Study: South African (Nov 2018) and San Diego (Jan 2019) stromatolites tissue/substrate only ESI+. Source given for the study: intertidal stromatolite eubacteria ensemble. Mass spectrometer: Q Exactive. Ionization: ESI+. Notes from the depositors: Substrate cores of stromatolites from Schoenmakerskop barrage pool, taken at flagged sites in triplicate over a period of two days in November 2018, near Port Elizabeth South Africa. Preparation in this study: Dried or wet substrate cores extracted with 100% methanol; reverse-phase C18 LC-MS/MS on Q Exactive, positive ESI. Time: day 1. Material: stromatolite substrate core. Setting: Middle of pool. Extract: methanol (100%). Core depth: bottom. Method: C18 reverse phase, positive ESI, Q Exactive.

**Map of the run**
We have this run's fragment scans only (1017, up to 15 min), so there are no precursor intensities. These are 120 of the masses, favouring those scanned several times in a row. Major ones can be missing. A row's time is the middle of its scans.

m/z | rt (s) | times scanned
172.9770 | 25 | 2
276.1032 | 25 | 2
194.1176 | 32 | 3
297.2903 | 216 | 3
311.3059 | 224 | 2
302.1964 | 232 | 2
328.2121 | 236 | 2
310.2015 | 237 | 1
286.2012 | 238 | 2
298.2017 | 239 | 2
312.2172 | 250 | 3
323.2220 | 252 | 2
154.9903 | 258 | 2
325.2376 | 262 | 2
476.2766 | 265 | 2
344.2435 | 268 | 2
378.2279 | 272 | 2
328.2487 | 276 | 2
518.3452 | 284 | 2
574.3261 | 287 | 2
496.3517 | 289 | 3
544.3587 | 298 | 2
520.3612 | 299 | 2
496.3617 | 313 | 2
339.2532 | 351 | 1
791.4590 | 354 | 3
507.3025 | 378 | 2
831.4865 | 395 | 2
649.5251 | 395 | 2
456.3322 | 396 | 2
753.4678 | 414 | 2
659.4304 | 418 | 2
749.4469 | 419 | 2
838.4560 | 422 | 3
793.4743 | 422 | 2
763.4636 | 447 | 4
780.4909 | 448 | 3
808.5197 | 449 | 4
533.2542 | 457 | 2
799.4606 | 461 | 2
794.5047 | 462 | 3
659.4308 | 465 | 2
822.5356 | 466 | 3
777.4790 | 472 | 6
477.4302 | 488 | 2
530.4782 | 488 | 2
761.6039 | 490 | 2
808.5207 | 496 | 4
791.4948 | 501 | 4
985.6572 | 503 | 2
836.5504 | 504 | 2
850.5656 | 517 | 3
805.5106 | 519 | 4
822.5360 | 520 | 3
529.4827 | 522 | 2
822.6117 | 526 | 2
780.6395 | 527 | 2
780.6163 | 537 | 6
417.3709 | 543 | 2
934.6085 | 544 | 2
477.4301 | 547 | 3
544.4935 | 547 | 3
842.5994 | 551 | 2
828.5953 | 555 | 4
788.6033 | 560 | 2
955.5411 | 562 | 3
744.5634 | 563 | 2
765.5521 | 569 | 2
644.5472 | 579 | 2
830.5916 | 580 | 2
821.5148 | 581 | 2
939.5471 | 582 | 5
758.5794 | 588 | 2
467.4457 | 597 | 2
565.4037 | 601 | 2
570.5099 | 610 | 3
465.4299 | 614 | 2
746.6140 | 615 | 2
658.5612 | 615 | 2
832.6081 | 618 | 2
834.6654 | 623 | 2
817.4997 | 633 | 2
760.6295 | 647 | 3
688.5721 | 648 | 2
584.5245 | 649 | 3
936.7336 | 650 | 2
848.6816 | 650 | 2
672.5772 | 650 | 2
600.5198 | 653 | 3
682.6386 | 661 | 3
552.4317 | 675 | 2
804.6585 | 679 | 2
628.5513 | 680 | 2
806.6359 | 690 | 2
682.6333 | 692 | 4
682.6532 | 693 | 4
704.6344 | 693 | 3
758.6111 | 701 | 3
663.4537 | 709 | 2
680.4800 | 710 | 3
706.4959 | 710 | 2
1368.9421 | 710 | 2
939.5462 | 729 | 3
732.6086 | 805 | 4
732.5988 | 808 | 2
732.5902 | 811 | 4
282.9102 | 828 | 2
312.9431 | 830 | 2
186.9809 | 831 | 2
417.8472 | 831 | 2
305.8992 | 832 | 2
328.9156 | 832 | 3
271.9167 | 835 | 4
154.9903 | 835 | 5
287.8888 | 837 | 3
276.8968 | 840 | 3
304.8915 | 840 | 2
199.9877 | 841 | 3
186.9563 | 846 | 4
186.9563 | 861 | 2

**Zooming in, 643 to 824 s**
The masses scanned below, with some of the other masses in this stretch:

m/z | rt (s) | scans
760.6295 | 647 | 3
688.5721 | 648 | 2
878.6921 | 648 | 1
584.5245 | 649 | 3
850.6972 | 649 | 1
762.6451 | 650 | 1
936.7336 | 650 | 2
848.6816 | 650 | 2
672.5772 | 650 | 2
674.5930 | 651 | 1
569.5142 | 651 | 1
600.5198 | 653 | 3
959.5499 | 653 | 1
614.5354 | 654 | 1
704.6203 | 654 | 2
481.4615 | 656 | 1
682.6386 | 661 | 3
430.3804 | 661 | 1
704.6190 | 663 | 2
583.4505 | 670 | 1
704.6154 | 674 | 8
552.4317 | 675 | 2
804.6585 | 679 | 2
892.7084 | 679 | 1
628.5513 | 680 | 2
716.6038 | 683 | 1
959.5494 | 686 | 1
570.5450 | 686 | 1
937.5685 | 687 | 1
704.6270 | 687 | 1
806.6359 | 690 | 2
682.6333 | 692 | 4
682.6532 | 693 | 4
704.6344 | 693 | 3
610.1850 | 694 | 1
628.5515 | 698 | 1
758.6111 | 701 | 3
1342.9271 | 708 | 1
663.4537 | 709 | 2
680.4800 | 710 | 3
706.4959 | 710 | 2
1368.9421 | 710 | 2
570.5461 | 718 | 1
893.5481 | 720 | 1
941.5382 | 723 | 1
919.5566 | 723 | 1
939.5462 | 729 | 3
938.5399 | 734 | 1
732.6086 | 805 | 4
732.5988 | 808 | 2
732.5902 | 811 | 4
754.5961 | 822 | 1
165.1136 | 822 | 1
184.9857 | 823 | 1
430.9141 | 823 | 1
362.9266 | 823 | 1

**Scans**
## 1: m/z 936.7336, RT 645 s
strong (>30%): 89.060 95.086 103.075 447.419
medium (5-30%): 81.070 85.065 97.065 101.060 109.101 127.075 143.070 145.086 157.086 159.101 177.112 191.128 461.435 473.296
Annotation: Low-mass fragments fit 157.086 C8H13O3+, 145.086 C7H13O3+, 143.070 C7H11O3+, 127.075 C7H11O2+, 109.101 C8H13+, 103.075 C5H11O2+, 101.060 C5H9O2+, 97.065 C6H9O+, 95.086 C7H11+, 89.060 C4H9O2+, 85.065 C5H9O+, 81.070 C6H9+. Possible markers: 89.060 (polyethylene glycol unit).

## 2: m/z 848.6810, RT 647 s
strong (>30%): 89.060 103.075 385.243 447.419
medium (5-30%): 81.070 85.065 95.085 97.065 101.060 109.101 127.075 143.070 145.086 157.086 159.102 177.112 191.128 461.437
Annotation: Low-mass fragments fit 159.102 C8H15O3+, 157.086 C8H13O3+, 145.086 C7H13O3+, 143.070 C7H11O3+, 109.101 C8H13+, 103.075 C5H11O2+, 101.060 C5H9O2+, 97.065 C6H9O+, 95.085 C7H11+, 89.060 C4H9O2+, 85.065 C5H9O+, 81.070 C6H9+. Possible markers: 89.060 (polyethylene glycol unit).

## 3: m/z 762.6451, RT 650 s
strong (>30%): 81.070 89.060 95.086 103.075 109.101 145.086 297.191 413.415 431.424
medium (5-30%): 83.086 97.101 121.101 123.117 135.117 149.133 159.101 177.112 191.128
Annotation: Low-mass fragments fit 159.101 C8H15O3+, 149.133 C11H17+, 145.086 C7H13O3+, 135.117 C10H15+, 123.117 C9H15+, 121.101 C9H13+, 109.101 C8H13+, 103.075 C5H11O2+, 97.101 C7H13+, 95.086 C7H11+, 89.060 C4H9O2+, 83.086 C6H11+, 81.070 C6H9+. Possible markers: 89.060 (polyethylene glycol unit).

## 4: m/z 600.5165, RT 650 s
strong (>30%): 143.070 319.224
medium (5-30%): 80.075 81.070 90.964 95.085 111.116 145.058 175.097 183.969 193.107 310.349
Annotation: Tentative composition C35H70NO6+. This scan alone may not settle the call.
Annotated peaks:
- 81.070 = C6H9+
- 95.085 = C7H11+
- 111.116 = C8H15+
- 143.070 = C7H11O3+
- 175.097 = C8H15O4+
- 193.107 = C8H17O5+

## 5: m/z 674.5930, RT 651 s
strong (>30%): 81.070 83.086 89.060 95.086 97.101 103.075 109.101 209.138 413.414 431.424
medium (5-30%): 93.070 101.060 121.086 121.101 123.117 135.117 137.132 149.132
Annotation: C39H80NO7+; most likely C39H76O7 as [M+NH4]+. No structure assigned.
Annotated peaks:
- 81.070 = C6H9+
- 83.086 = C6H11+
- 93.070 = C7H9+
- 95.086 = C7H11+
- 97.101 = C7H13+
- 101.060 = C5H9O2+
- 103.075 = C5H11O2+
- 109.101 = C8H13+
- 121.086 = C5H13O3+
- 121.101 = C9H13+
- 123.117 = C9H15+
- 135.117 = C10H15+
- 137.132 = C10H17+
- 149.132 = C11H17+
- 209.138 = C9H21O5+

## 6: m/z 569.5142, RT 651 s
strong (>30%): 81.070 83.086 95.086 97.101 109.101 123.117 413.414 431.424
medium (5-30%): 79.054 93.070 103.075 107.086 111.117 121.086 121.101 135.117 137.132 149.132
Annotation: Tentative composition C35H69O5+.
Annotated peaks:
- 79.054 = C6H7+
- 81.070 = C6H9+
- 83.086 = C6H11+
- 93.070 = C7H9+
- 95.086 = C7H11+
- 97.101 = C7H13+
- 103.075 = C5H11O2+
- 107.086 = C8H11+
- 109.101 = C8H13+
- 111.117 = C8H15+
- 121.086 = C5H13O3+
- 121.101 = C9H13+
- 123.117 = C9H15+
- 135.117 = C10H15+
- 137.132 = C10H17+
- 149.132 = C11H17+

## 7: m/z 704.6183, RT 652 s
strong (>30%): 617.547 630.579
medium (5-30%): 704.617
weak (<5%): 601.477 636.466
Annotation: Candidate ion formulas, none certain: C44H82NO5+ 0.79. If right, neutral C44H78O5, [M+NH4]+. Assuming C44H82NO5+: assigned product ions: 630.579 C41H76NO3+, 617.547 C40H73O4+.

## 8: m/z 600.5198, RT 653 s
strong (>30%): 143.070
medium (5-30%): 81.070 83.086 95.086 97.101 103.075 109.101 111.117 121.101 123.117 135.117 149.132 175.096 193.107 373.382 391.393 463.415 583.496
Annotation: C35H70NO6+; most likely C35H66O6 as [M+NH4]+. No structure assigned.
Annotated peaks:
- 81.070 = C6H9+
- 83.086 = C6H11+
- 95.086 = C7H11+
- 97.101 = C7H13+
- 103.075 = C5H11O2+
- 109.101 = C8H13+
- 111.117 = C8H15+
- 121.101 = C9H13+
- 123.117 = C9H15+
- 135.117 = C10H15+
- 143.070 = C7H11O3+
- 149.132 = C11H17+
- 175.096 = C8H15O4+
- 193.107 = C8H17O5+
- 391.393 = C27H51O+
- 583.496 = C35H67O6+ (loss of NH3)

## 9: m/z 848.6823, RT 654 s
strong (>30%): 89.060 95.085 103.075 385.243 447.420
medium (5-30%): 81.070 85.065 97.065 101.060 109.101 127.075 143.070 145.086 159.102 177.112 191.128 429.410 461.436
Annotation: Low-mass fragments fit 159.102 C8H15O3+, 145.086 C7H13O3+, 127.075 C7H11O2+, 109.101 C8H13+, 103.075 C5H11O2+, 101.060 C5H9O2+, 97.065 C6H9O+, 95.085 C7H11+, 89.060 C4H9O2+, 85.065 C5H9O+, 81.070 C6H9+. Possible markers: 89.060 (polyethylene glycol unit).

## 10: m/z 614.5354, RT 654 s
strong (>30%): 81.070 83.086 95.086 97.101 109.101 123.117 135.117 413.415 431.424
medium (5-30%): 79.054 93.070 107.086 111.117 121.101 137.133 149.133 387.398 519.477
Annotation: Tentative composition C36H72NO6+.
Annotated peaks:
- 79.054 = C6H7+
- 81.070 = C6H9+
- 83.086 = C6H11+
- 93.070 = C7H9+
- 95.086 = C7H11+
- 97.101 = C7H13+
- 107.086 = C8H11+
- 109.101 = C8H13+
- 111.117 = C8H15+
- 121.101 = C9H13+
- 123.117 = C9H15+
- 135.117 = C10H15+
- 137.133 = C10H17+
- 149.133 = C11H17+
- 519.477 = C34H63O3+

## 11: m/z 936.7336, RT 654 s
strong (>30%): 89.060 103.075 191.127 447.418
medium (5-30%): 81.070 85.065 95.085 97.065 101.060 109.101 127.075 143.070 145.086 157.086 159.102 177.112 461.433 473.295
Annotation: Low-mass fragments fit 159.102 C8H15O3+, 157.086 C8H13O3+, 145.086 C7H13O3+, 143.070 C7H11O3+, 109.101 C8H13+, 101.060 C5H9O2+, 97.065 C6H9O+, 95.085 C7H11+, 89.060 C4H9O2+, 85.065 C5H9O+, 81.070 C6H9+. Possible markers: 89.060 (polyethylene glycol unit).

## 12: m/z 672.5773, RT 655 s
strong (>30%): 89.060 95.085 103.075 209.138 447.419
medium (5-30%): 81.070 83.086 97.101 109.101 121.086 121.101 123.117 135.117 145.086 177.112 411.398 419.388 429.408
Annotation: Tentative composition C39H78NO7+.
Annotated peaks:
- 81.070 = C6H9+
- 83.086 = C6H11+
- 95.085 = C7H11+
- 97.101 = C7H13+
- 103.075 = C5H11O2+
- 109.101 = C8H13+
- 121.086 = C5H13O3+
- 121.101 = C9H13+
- 123.117 = C9H15+
- 135.117 = C10H15+
- 145.086 = C7H13O3+
- 209.138 = C9H21O5+

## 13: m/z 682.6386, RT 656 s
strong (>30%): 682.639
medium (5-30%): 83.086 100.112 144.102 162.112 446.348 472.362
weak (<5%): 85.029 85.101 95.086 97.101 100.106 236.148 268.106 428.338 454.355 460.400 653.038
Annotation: Low-mass fragments fit 144.102 C7H14NO2+, 100.112 C6H14N+, 97.101 C7H13+, 95.086 C7H11+, 85.101 C6H13+, 85.029 C4H5O2+, 83.086 C6H11+.

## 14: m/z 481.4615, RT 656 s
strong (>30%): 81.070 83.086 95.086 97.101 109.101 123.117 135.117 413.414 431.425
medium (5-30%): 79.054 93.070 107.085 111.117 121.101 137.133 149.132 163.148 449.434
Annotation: Ion formula C31H61O3+; adduct and structure open.
Annotated peaks:
- 79.054 = C6H7+
- 81.070 = C6H9+
- 83.086 = C6H11+
- 93.070 = C7H9+
- 95.086 = C7H11+
- 97.101 = C7H13+
- 107.085 = C8H11+
- 109.101 = C8H13+
- 111.117 = C8H15+
- 121.101 = C9H13+
- 123.117 = C9H15+
- 135.117 = C10H15+
- 137.133 = C10H17+
- 149.132 = C11H17+
- 163.148 = C12H19+
- 413.414 = C30H53+
- 431.425 = C30H55O+
- 449.434 = C30H57O2+ (loss of CH4O)
Possible structures (probability):
- 19,27-dimethyl-28-oxononacosanoic acid, CC(=O)C(C)CCCCCCCC(C)CCCCCCCCCCCCCCCCCC(=O)O as [M+H]+ 0.06
- cyclohentriacontane-1,1,2,2-tetrol, OC1(O)CCCCCCCCCCCCCCCCCCCCCCCCCCCCCC1(O)O as [M+H-H2O]+ 0.04
- not listed 0.90

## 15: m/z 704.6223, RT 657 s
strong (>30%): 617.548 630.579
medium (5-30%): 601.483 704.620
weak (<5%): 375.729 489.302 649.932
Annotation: Candidate ion formulas, none certain: C44H82NO5+ 0.16.

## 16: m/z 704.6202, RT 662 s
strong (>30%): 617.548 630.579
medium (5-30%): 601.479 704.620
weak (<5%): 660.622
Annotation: Candidate ion formulas, none certain: C44H82NO5+ 0.73. Assuming C44H82NO5+: fragment formulas: 630.579 C41H76NO3+, 617.548 C40H73O4+.

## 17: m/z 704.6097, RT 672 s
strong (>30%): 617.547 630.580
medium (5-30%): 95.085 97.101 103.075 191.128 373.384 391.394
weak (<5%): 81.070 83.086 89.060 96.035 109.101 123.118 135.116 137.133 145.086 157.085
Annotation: Low-mass fragments fit 103.075 C5H11O2+, 97.101 C7H13+, 95.085 C7H11+.

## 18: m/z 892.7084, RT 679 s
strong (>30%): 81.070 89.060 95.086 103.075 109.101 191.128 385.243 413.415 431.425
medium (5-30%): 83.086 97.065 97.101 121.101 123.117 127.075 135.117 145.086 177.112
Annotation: Low-mass fragments fit 145.086 C7H13O3+, 135.117 C10H15+, 127.075 C7H11O2+, 123.117 C9H15+, 121.101 C9H13+, 109.101 C8H13+, 103.075 C5H11O2+, 97.101 C7H13+, 97.065 C6H9O+, 95.086 C7H11+, 89.060 C4H9O2+, 83.086 C6H11+, 81.070 C6H9+. Possible markers: 89.060 (polyethylene glycol unit).

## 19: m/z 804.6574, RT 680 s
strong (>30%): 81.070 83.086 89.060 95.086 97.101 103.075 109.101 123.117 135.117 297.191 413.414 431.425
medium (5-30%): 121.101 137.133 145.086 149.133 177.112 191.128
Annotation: Low-mass fragments fit 149.133 C11H17+, 145.086 C7H13O3+, 137.133 C10H17+, 135.117 C10H15+, 123.117 C9H15+, 121.101 C9H13+, 109.101 C8H13+, 103.075 C5H11O2+, 97.101 C7H13+, 95.086 C7H11+, 89.060 C4H9O2+, 83.086 C6H11+, 81.070 C6H9+. Possible markers: 89.060 (polyethylene glycol unit).

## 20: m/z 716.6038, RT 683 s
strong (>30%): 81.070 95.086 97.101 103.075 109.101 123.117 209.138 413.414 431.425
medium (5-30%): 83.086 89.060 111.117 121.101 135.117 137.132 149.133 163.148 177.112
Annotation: Low-mass fragments fit 163.148 C12H19+, 149.133 C11H17+, 137.132 C10H17+, 135.117 C10H15+, 123.117 C9H15+, 121.101 C9H13+, 111.117 C8H15+, 109.101 C8H13+, 103.075 C5H11O2+, 97.101 C7H13+, 95.086 C7H11+, 89.060 C4H9O2+, 83.086 C6H11+, 81.070 C6H9+. Possible markers: 89.060 (polyethylene glycol unit).

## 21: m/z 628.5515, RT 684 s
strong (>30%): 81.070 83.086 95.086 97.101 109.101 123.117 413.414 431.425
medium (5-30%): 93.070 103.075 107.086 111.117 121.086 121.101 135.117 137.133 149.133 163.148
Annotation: Tentative composition C37H74NO6+.
Annotated peaks:
- 81.070 = C6H9+
- 83.086 = C6H11+
- 93.070 = C7H9+
- 95.086 = C7H11+
- 97.101 = C7H13+
- 103.075 = C5H11O2+
- 107.086 = C8H11+
- 109.101 = C8H13+
- 111.117 = C8H15+
- 121.086 = C5H13O3+
- 121.101 = C9H13+
- 123.117 = C9H15+
- 135.117 = C10H15+
- 137.133 = C10H17+
- 149.133 = C11H17+
- 163.148 = C12H19+

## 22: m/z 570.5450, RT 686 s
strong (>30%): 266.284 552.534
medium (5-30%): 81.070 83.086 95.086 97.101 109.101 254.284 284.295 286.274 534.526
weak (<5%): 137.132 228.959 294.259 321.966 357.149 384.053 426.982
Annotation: [M+H]+ of Cer 35:0;O3, C35H71NO4.
Annotated peaks:
- 81.070 = C6H9+
- 83.086 = C6H11+
- 95.086 = C7H11+
- 97.101 = C7H13+
- 109.101 = C8H13+
- 254.284 = C17H36N+
- 266.284 = C18H36N+
- 284.295 = C18H38NO+
- 286.274 = C17H36NO2+
- 534.526 = C35H68NO2+ (loss of 2 H2O)
- 552.534 = C35H70NO3+ (loss of H2O)

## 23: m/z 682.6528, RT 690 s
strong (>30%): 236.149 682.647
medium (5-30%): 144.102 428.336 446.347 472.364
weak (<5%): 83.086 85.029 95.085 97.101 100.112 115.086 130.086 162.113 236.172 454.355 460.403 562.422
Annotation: Low-mass fragments fit 162.113 C7H16NO3+, 144.102 C7H14NO2+, 97.101 C7H13+, 83.086 C6H11+.

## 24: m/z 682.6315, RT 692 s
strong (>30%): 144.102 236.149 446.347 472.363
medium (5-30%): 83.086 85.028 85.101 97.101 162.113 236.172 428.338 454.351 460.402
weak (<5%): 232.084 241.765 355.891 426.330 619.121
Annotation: Low-mass fragments fit 162.113 C7H16NO3+, 144.102 C7H14NO2+, 97.101 C7H13+, 85.101 C6H13+, 85.028 C4H5O2+, 83.086 C6H11+.

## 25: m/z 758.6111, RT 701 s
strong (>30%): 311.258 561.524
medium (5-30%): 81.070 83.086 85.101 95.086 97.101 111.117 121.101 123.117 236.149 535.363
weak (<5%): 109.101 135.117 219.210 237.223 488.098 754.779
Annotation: Low-mass fragments fit 123.117 C9H15+, 121.101 C9H13+, 111.117 C8H15+, 97.101 C7H13+, 95.086 C7H11+, 85.101 C6H13+, 83.086 C6H11+, 81.070 C6H9+. Candidate ion formulas, none certain: C43H84NO9+ 0.27.

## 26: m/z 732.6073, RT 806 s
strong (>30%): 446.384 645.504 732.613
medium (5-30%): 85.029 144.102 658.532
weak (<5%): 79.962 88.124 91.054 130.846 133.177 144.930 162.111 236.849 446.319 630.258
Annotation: Low-mass fragments fit 144.102 C7H14NO2+, 85.029 C4H5O2+.

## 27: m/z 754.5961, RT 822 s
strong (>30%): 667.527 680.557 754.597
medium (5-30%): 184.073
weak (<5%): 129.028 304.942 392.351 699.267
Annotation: Candidate ion formulas, none certain: C40H85NO9P+ 0.64. If right, neutral C40H84NO9P, [M+H]+. Assuming C40H85NO9P+: fragment formulas: 680.557 C37H79NO7P+, 667.527 C36H76O8P+, 392.351 C25H46NO2+, 184.073 C5H15NO4P+.

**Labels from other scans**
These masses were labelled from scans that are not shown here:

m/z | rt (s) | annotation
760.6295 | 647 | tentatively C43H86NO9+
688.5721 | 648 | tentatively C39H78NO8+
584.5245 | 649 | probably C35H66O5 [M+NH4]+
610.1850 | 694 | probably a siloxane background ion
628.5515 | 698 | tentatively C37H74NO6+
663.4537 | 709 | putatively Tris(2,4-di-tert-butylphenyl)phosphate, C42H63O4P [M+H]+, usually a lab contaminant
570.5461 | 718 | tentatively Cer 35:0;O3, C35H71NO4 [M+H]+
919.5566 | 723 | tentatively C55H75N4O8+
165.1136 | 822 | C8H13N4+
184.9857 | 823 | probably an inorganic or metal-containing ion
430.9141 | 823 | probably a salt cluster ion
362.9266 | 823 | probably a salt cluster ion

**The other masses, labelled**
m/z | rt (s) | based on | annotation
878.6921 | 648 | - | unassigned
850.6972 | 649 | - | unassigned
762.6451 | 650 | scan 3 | unassigned
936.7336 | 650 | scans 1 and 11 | unassigned
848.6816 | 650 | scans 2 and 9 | unassigned
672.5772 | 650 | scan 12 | tentatively C39H78NO7+
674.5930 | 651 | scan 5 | probably C39H76O7 [M+NH4]+
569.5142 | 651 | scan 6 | tentatively C35H69O5+
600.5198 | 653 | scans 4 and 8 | probably C35H66O6 [M+NH4]+
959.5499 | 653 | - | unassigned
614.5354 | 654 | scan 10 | tentatively C36H72NO6+
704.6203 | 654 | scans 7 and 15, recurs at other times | unassigned (perhaps background, or a peak's tail)
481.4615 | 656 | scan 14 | C31H61O3+
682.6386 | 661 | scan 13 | unassigned
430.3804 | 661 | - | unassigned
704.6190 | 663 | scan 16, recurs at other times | unassigned (perhaps background, or a peak's tail)
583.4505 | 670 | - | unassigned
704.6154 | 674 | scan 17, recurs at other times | unassigned (perhaps background, or a peak's tail)
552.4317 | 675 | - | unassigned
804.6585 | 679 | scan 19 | unassigned
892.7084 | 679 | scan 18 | unassigned
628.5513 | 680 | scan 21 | tentatively C37H74NO6+
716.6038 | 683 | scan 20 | unassigned
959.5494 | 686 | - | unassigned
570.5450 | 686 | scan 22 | Cer 35:0;O3, C35H71NO4 [M+H]+
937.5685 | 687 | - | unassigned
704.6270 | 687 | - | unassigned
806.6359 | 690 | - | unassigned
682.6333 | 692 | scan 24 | unassigned
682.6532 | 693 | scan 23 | unassigned
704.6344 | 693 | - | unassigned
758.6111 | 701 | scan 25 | unassigned
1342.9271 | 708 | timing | probably [2M+NH4]+ of the molecule that gives 663.4537 (putatively Tris(2,4-di-tert-butylphenyl)phosphate), usually a lab contaminant
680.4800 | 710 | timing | probably [M+NH4]+ of the molecule that gives 663.4537 (putatively Tris(2,4-di-tert-butylphenyl)phosphate), usually a lab contaminant
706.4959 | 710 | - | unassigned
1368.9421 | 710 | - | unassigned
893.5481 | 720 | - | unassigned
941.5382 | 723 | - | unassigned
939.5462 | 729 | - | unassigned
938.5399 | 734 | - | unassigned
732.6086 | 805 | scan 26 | unassigned
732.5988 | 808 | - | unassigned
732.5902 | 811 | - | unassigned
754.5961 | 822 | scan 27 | unassigned

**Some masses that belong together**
- At 709 s, 3 masses probably come from one molecule, putatively Tris(2,4-di-tert-butylphenyl)phosphate (C42H63O4P), usually a lab contaminant: 663.4537 [M+H]+, 680.4800 [M+NH4]+ and 1342.9271 [2M+NH4]+.